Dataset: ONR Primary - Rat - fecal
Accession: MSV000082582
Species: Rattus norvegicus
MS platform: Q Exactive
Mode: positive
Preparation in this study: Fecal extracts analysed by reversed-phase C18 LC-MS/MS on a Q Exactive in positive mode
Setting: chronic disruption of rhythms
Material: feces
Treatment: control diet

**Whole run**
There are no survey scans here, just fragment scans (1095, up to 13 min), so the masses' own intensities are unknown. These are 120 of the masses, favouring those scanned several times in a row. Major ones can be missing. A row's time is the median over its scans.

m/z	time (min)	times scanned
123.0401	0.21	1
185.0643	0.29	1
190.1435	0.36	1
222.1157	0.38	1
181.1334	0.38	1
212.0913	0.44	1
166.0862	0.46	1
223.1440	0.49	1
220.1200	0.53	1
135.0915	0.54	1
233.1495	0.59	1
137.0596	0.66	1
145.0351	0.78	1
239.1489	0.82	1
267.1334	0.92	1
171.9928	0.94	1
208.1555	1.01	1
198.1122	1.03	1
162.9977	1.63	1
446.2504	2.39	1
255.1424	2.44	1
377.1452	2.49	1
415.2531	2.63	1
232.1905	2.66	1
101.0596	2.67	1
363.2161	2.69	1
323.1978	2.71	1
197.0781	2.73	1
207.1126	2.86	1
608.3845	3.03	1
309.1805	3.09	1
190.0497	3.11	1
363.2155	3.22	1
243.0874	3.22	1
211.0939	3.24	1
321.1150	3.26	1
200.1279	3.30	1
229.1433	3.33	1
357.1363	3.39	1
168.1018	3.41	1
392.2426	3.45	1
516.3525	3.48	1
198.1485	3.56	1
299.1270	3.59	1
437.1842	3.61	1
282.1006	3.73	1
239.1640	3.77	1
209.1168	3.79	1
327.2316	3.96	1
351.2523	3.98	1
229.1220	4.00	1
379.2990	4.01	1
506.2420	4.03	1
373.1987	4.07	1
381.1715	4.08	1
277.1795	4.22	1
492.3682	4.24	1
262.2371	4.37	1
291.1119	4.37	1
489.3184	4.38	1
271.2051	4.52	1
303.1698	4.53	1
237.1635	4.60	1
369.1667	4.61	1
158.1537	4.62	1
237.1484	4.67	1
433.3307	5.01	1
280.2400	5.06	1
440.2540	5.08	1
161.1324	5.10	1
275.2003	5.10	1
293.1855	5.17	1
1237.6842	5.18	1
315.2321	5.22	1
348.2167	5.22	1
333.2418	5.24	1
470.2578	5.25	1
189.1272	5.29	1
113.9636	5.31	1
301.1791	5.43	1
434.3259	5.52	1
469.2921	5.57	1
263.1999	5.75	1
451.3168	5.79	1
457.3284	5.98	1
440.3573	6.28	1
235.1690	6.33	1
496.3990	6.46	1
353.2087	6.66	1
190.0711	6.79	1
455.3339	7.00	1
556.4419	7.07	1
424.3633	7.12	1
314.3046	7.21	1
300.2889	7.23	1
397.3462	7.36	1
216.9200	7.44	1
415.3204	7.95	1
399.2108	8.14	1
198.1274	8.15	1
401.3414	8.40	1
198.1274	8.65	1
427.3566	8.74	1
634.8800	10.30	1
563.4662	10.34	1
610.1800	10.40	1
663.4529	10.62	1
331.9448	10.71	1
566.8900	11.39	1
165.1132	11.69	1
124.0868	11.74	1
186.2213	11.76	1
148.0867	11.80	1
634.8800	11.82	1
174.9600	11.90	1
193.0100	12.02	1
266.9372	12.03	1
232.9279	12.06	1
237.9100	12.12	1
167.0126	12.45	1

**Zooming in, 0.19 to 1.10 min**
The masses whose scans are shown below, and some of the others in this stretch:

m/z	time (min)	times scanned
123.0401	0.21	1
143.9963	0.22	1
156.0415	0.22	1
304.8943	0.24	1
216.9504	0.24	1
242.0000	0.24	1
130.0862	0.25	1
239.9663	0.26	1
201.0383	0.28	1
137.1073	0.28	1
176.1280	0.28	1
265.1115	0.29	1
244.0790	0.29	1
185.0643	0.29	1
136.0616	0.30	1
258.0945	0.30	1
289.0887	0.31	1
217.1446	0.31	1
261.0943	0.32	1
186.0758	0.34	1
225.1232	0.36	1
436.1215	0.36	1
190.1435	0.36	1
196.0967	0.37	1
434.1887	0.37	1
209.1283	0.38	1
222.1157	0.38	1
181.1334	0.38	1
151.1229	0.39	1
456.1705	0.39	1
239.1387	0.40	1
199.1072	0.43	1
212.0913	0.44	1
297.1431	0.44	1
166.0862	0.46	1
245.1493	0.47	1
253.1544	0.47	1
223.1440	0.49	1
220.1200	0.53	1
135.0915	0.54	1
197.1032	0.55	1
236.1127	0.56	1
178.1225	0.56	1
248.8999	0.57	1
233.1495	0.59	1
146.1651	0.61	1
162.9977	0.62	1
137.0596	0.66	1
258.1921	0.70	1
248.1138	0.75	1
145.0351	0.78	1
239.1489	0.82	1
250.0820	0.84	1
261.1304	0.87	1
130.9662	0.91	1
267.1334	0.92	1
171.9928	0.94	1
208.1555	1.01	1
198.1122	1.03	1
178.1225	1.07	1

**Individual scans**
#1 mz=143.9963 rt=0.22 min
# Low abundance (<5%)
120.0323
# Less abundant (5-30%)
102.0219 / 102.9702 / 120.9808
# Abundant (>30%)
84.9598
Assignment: Likely calcium adduct ion: CaC4H5N2Na+.

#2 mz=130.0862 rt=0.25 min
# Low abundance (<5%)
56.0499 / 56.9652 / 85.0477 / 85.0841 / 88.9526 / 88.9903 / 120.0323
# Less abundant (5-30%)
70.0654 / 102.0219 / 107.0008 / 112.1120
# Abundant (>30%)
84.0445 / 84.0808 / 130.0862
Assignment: [M+H]+ of C6H11NO2; best candidate, uncertain: Pipecolic acid, O=C(O)C1CCCCN1. Class: Carboxylic acids and derivatives.
Chance of each structure for C6H11NO2 [M+H]+: 0.68 Pipecolic acid, O=C(O)C1CCCCN1; 0.32 other
Fragment ions: 130.0862 C6H12NO2+ precursor; 84.0808 C5H10N+ (loss of CH2O2); 84.0445 C4H6NO+ (loss of C2H6O); 70.0654 C4H8N+ (loss of C2H4O2)

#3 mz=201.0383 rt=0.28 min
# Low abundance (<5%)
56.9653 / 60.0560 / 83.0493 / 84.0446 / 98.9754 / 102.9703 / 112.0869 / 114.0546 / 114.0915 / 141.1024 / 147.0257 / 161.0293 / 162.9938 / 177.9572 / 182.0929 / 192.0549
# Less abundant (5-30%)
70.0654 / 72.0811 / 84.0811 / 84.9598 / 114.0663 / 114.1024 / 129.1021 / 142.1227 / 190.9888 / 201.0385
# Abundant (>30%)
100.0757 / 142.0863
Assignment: No confident formula. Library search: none.

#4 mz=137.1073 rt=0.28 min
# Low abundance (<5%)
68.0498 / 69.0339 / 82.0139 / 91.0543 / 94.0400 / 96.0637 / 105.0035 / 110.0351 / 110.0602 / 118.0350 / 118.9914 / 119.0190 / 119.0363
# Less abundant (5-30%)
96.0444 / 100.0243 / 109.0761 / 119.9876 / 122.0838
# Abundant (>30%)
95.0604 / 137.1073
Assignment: Likely formula C8H12N2 ([M+H]+, ion C8H13N2+).
Fragment ions: 137.1073 C8H13N2+ precursor; 122.0838 C7H10N2+•; 109.0761 C6H9N2+ (loss of C2H4); 95.0604 C5H7N2+ (loss of C3H6)

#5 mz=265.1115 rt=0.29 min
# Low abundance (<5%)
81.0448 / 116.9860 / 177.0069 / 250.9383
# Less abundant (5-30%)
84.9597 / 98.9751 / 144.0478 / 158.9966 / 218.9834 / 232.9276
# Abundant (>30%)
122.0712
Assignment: The ion is C12H17N4OS+. Class: Diazines. This scan alone may not settle the call.
Fragment ions: 144.0478 C6H10NOS+; 122.0712 C6H8N3+

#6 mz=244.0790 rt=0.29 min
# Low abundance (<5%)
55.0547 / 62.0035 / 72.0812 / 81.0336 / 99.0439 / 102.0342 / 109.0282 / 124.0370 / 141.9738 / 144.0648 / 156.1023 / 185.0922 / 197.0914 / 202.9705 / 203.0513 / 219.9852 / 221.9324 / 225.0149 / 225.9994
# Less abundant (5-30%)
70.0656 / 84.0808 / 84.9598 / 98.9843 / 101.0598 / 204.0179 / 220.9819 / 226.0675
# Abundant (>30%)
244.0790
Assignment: Tentative composition C8H15NNaO6+.
Fragment ions: 244.0790 C8H15NNaO6+ precursor; 144.0648 C6H10NO3+; 141.9738 C2HNNaO5+; 124.0370 C4H7NNaO2+; 109.0282 C6H5O2+; 102.0342 C7H4N+; 101.0598 C5H9O2+; 99.0439 C5H7O2+; 84.0808 C5H10N+; 81.0336 C5H5O+; 72.0812 C4H10N+; 70.0656 C4H8N+; 62.0035 C4N+; 55.0547 C4H7+

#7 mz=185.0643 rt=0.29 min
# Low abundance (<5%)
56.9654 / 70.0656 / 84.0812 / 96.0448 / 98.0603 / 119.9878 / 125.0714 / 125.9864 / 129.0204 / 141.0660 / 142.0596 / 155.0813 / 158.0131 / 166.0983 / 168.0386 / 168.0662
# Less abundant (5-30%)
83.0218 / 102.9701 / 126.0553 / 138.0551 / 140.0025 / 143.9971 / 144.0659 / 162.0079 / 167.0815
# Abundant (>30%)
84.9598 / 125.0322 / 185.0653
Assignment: No confident formula. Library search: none.

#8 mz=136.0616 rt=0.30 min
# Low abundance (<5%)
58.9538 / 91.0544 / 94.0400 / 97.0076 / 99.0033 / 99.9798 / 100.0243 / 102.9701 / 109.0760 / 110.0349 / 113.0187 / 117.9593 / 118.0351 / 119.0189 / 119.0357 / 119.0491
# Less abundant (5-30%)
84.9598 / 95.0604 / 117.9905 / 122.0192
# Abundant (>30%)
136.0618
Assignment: The ion is C5H6N5+.

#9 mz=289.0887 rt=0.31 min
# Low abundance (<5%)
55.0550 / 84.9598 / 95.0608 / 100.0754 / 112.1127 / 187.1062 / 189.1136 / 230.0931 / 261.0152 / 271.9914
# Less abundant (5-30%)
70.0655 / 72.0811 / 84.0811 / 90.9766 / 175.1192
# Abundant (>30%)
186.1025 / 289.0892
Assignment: Low-mass fragments fit 84.0811 C5H10N+, 72.0811 C4H10N+, 70.0655 C4H8N+. No confident formula. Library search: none.

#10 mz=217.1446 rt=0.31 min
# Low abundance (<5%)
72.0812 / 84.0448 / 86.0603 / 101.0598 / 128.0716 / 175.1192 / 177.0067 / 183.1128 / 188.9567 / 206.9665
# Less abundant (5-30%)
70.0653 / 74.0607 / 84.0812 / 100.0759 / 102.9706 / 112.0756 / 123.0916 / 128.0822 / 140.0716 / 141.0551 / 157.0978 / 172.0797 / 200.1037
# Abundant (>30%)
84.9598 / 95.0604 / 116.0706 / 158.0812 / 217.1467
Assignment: Low-mass fragments fit 157.0978 C7H13N2O2+, 123.0916 C7H11N2+, 95.0604 C5H7N2+, 84.0812 C5H10N+, 70.0653 C4H8N+. Often a marker: 70.0653 (proline immonium); isomers are possible. No confident formula. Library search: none.

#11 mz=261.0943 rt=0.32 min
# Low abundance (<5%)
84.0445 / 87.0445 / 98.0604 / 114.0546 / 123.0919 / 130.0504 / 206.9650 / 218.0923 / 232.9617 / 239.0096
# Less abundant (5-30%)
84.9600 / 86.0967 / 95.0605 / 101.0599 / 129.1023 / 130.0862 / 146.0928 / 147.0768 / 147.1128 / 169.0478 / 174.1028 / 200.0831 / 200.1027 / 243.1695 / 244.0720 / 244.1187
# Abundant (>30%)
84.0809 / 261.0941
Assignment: Low-mass fragments fit 130.0862 C6H12NO2+, 129.1023 C6H13N2O+, 101.0599 C5H9O2+, 95.0605 C5H7N2+, 86.0967 C5H12N+, 84.0809 C5H10N+. Often a marker: 84.0809 (lysine or pipecolate immonium); isomers are possible. No confident formula. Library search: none.

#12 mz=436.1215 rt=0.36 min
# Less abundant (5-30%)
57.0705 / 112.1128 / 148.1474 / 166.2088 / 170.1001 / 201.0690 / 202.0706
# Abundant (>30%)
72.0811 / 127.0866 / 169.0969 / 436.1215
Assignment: Low-mass fragments fit 127.0866 C6H11N2O+, 72.0811 C4H10N+, 57.0705 C4H9+. No confident formula. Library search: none.

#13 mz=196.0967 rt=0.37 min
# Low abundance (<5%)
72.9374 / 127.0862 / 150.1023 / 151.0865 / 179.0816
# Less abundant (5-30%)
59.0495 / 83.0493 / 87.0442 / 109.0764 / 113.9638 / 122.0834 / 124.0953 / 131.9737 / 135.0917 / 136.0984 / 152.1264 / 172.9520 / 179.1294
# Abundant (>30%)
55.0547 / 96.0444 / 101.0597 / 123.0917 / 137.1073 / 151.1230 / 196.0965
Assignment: Tentative composition C10H14NO3+.
Chance of each structure for C10H13NO3 [M+H]+: 0.11 5-(4-oxo-1-pyridinyl)pentanoic acid, O=C(O)CCCCn1ccc(=O)cc1; 0.89 other
Fragment ions: 196.0965 C10H14NO3+ precursor; 101.0597 C5H9O2+ (loss of C5H5NO); 96.0444 C5H6NO+; 87.0442 C4H7O2+; 83.0493 C5H7O+; 59.0495 C3H7O+; 55.0547 C4H7+

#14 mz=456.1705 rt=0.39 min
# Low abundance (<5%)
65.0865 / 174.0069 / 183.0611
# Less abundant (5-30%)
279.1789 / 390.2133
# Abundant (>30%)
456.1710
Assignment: Likely formula C17H31N5O4S2 ([M+Na]+, ion C17H31N5NaO4S2+). This ion alone may not settle the call.
Fragment ions: 456.1710 C17H31N5NaO4S2+ precursor; 279.1789 C12H24N4NaO2+

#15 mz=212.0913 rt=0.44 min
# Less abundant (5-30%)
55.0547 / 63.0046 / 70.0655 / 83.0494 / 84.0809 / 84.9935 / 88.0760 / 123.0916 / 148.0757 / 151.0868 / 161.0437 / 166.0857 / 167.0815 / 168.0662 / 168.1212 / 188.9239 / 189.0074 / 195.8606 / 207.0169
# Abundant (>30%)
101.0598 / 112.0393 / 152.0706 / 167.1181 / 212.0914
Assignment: Likely formula C10H13NO4 ([M+H]+, ion C10H14NO4+).
Fragment ions: 212.0914 C10H14NO4+ precursor; 168.0662 C8H10NO3+ (loss of C2H4O); 166.0857 C9H12NO2+ (loss of CH2O2); 152.0706 C8H10NO2+ (loss of C2H4O2); 148.0757 C9H10NO+ (loss of CH2O2 + H2O); 112.0393 C5H6NO2+; 101.0598 C5H9O2+; 88.0760 C4H10NO+; 84.0809 C5H10N+; 83.0494 C5H7O+; 70.0655 C4H8N+; 55.0547 C4H7+

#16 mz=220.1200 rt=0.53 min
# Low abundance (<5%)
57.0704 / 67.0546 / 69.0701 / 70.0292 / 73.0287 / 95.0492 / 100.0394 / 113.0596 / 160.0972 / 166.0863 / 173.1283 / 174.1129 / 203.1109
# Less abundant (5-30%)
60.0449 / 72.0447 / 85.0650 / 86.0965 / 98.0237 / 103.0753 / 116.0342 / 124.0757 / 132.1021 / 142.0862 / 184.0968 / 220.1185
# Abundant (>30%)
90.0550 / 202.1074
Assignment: Likely formula C9H17NO5 ([M+H]+, ion C9H18NO5+).
Chance of each structure for C9H17NO5 [M+H]+: 0.27 pantothenic acid, CC(C)(CO)C(O)C(=O)NCCC(=O)O; 0.73 other
Fragment ions: 220.1185 C9H18NO5+ precursor; 202.1074 C9H16NO4+ (loss of H2O); 184.0968 C9H14NO3+ (loss of 2 H2O); 142.0862 C7H12NO2+ (loss of C2H6O3); 132.1021 C6H14NO2+ (loss of C3H4O3); 124.0757 C7H10NO+; 116.0342 C4H6NO3+; 103.0753 C5H11O2+; 98.0237 C4H4NO2+; 90.0550 C3H8NO2+; 86.0965 C5H12N+; 85.0650 C5H9O+; 72.0447 C3H6NO+; 69.0701 C5H9+; 60.0449 C2H6NO+

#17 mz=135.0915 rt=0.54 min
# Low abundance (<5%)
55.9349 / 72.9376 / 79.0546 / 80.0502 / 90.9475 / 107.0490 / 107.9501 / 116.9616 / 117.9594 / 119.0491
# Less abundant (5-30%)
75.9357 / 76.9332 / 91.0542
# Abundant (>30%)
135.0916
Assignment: The ion is C8H11N2+.

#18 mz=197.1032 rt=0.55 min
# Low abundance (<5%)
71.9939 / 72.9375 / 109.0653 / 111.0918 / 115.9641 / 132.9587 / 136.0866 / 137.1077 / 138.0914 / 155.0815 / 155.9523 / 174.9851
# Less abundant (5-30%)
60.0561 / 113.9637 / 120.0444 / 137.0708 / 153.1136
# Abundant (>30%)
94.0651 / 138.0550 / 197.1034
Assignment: Tentative composition C8H13N4O2+.
Fragment ions: 197.1034 C8H13N4O2+ precursor; 155.0815 C7H11N2O2+ (loss of CH2N2); 153.1136 C7H13N4+ (loss of CO2); 138.0550 C7H8NO2+ (loss of CH5N3); 137.0708 C7H9N2O+ (loss of CH4N2O); 136.0866 C7H10N3+ (loss of CH3NO2); 120.0444 C7H6NO+ (loss of CH7N3O); 111.0918 C6H11N2+ (loss of C2H2N2O2); 94.0651 C6H8N+

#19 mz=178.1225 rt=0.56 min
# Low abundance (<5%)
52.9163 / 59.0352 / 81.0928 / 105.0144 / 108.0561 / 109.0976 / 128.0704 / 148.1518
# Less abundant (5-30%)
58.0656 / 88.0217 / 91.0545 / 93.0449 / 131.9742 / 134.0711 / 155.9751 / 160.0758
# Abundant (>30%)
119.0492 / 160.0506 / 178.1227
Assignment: Likely formula C11H15NO ([M+H]+, ion C11H16NO+).

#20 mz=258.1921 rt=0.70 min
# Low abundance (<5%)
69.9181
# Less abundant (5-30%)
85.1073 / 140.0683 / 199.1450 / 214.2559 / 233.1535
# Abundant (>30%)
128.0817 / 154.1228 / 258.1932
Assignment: Likely formula C11H23N5O2 ([M+H]+, ion C11H24N5O2+). Class: Carboxylic acids and derivatives.
Chance of each structure for C11H23N5O2 [M+H]+: 0.12 CC(C)CC(NC(=O)CCCN=C(N)N)C(N)=O (in silico); 0.05 CCC(C)C(NC(=O)CCCN=C(N)N)C(N)=O (in silico); 0.83 other
Fragment ions: 258.1932 C11H24N5O2+ precursor; 199.1450 C10H19N2O2+ (loss of CH5N3); 154.1228 C9H16NO+; 128.0817 C5H10N3O+

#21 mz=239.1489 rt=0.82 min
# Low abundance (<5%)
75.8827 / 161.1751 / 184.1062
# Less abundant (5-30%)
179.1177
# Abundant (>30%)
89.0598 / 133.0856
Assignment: [M+H]+ of C10H22O6, probably pentaethylene glycol, OCCOCCOCCOCCOCCO.
Chance of each structure for C10H22O6 [M+H]+: 0.71 pentaethylene glycol, OCCOCCOCCOCCOCCO; 0.29 other
Fragment ions: 133.0856 C6H13O3+; 89.0598 C4H9O2+

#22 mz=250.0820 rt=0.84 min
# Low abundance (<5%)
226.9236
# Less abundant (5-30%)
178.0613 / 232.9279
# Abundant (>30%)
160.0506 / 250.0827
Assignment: Likely formula C11H11N3O4 ([M+H]+, ion C11H12N3O4+).
Fragment ions: 250.0827 C11H12N3O4+ precursor; 178.0613 C8H8N3O2+ (loss of C3H4O2); 160.0506 C8H6N3O+ (loss of C3H6O3)

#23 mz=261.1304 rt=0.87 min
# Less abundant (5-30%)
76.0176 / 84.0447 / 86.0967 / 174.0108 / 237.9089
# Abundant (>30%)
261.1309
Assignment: Comes out with scan 21, and together they fit one molecule, C10H22O6, as [M+H]+ there and [M+Na]+ here. Going by this scan only: No confident formula. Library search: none.

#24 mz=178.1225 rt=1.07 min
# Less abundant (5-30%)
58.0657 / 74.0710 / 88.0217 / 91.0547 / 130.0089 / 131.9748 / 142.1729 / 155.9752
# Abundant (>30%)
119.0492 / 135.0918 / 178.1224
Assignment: Likely formula C11H15NO ([M+H]+, ion C11H16NO+).

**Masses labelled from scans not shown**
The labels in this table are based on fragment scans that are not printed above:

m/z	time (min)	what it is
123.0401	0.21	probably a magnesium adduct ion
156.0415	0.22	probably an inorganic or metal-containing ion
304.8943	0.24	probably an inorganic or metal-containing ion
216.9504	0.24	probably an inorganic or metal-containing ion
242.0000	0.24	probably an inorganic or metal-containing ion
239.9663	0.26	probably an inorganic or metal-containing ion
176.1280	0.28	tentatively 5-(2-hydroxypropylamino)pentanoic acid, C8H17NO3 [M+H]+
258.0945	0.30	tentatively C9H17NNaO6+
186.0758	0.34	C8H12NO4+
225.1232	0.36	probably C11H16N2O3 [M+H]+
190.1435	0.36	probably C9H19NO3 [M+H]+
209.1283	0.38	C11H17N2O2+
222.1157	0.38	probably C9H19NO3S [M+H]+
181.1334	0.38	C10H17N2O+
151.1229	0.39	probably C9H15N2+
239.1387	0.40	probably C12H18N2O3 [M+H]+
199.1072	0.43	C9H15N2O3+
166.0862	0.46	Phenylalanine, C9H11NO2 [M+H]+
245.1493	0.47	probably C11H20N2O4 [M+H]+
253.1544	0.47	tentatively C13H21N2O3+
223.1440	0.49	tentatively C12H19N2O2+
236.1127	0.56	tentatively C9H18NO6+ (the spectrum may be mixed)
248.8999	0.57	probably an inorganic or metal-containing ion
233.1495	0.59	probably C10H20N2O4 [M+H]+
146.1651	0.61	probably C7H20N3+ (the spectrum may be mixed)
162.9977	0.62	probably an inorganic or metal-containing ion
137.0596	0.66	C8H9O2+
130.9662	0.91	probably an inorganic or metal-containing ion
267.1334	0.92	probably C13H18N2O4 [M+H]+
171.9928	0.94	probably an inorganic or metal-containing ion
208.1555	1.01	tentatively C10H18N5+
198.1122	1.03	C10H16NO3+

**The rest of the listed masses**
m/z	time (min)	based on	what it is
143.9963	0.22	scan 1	probably a calcium adduct ion
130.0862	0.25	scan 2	tentatively Pipecolic acid, C6H11NO2 [M+H]+
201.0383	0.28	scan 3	not assigned
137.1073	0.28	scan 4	probably C8H12N2 [M+H]+
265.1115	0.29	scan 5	probably C12H17N4OS+
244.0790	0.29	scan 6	tentatively C8H15NNaO6+
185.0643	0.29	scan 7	not assigned
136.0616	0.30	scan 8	probably C5H6N5+
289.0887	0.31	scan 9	not assigned
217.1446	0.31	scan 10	not assigned
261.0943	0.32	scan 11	not assigned
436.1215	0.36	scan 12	not assigned
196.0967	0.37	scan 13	tentatively C10H14NO3+
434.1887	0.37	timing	probably [M+H]+ of the molecule that gives 456.1705 (C17H31N5O4S2)
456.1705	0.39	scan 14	probably C17H31N5O4S2 [M+Na]+
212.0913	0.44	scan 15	probably C10H13NO4 [M+H]+
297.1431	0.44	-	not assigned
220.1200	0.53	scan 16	probably C9H17NO5 [M+H]+
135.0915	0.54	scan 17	probably C8H11N2+
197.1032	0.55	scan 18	tentatively C8H13N4O2+
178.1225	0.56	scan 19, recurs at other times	probably C11H15NO [M+H]+ (perhaps background, or a peak's tail)
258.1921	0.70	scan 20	probably C11H23N5O2 [M+H]+
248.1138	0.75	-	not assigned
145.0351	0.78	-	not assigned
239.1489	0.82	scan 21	likely pentaethylene glycol, C10H22O6 [M+H]+, usually a lab contaminant
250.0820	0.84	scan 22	probably C11H11N3O4 [M+H]+
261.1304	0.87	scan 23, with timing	probably [M+Na]+ of the molecule that gives 239.1489 (likely pentaethylene glycol), usually a lab contaminant
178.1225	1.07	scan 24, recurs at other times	probably C11H15NO [M+H]+ (perhaps background, or a peak's tail)

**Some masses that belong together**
- At 0.39 min, 2 masses probably come from one molecule, C17H31N5O4S2: 456.1705 [M+Na]+ and 434.1887 [M+H]+.
- At 0.82 min, 2 masses probably come from one molecule, likely pentaethylene glycol (C10H22O6), usually a lab contaminant: 239.1489 [M+H]+ and 261.1304 [M+Na]+.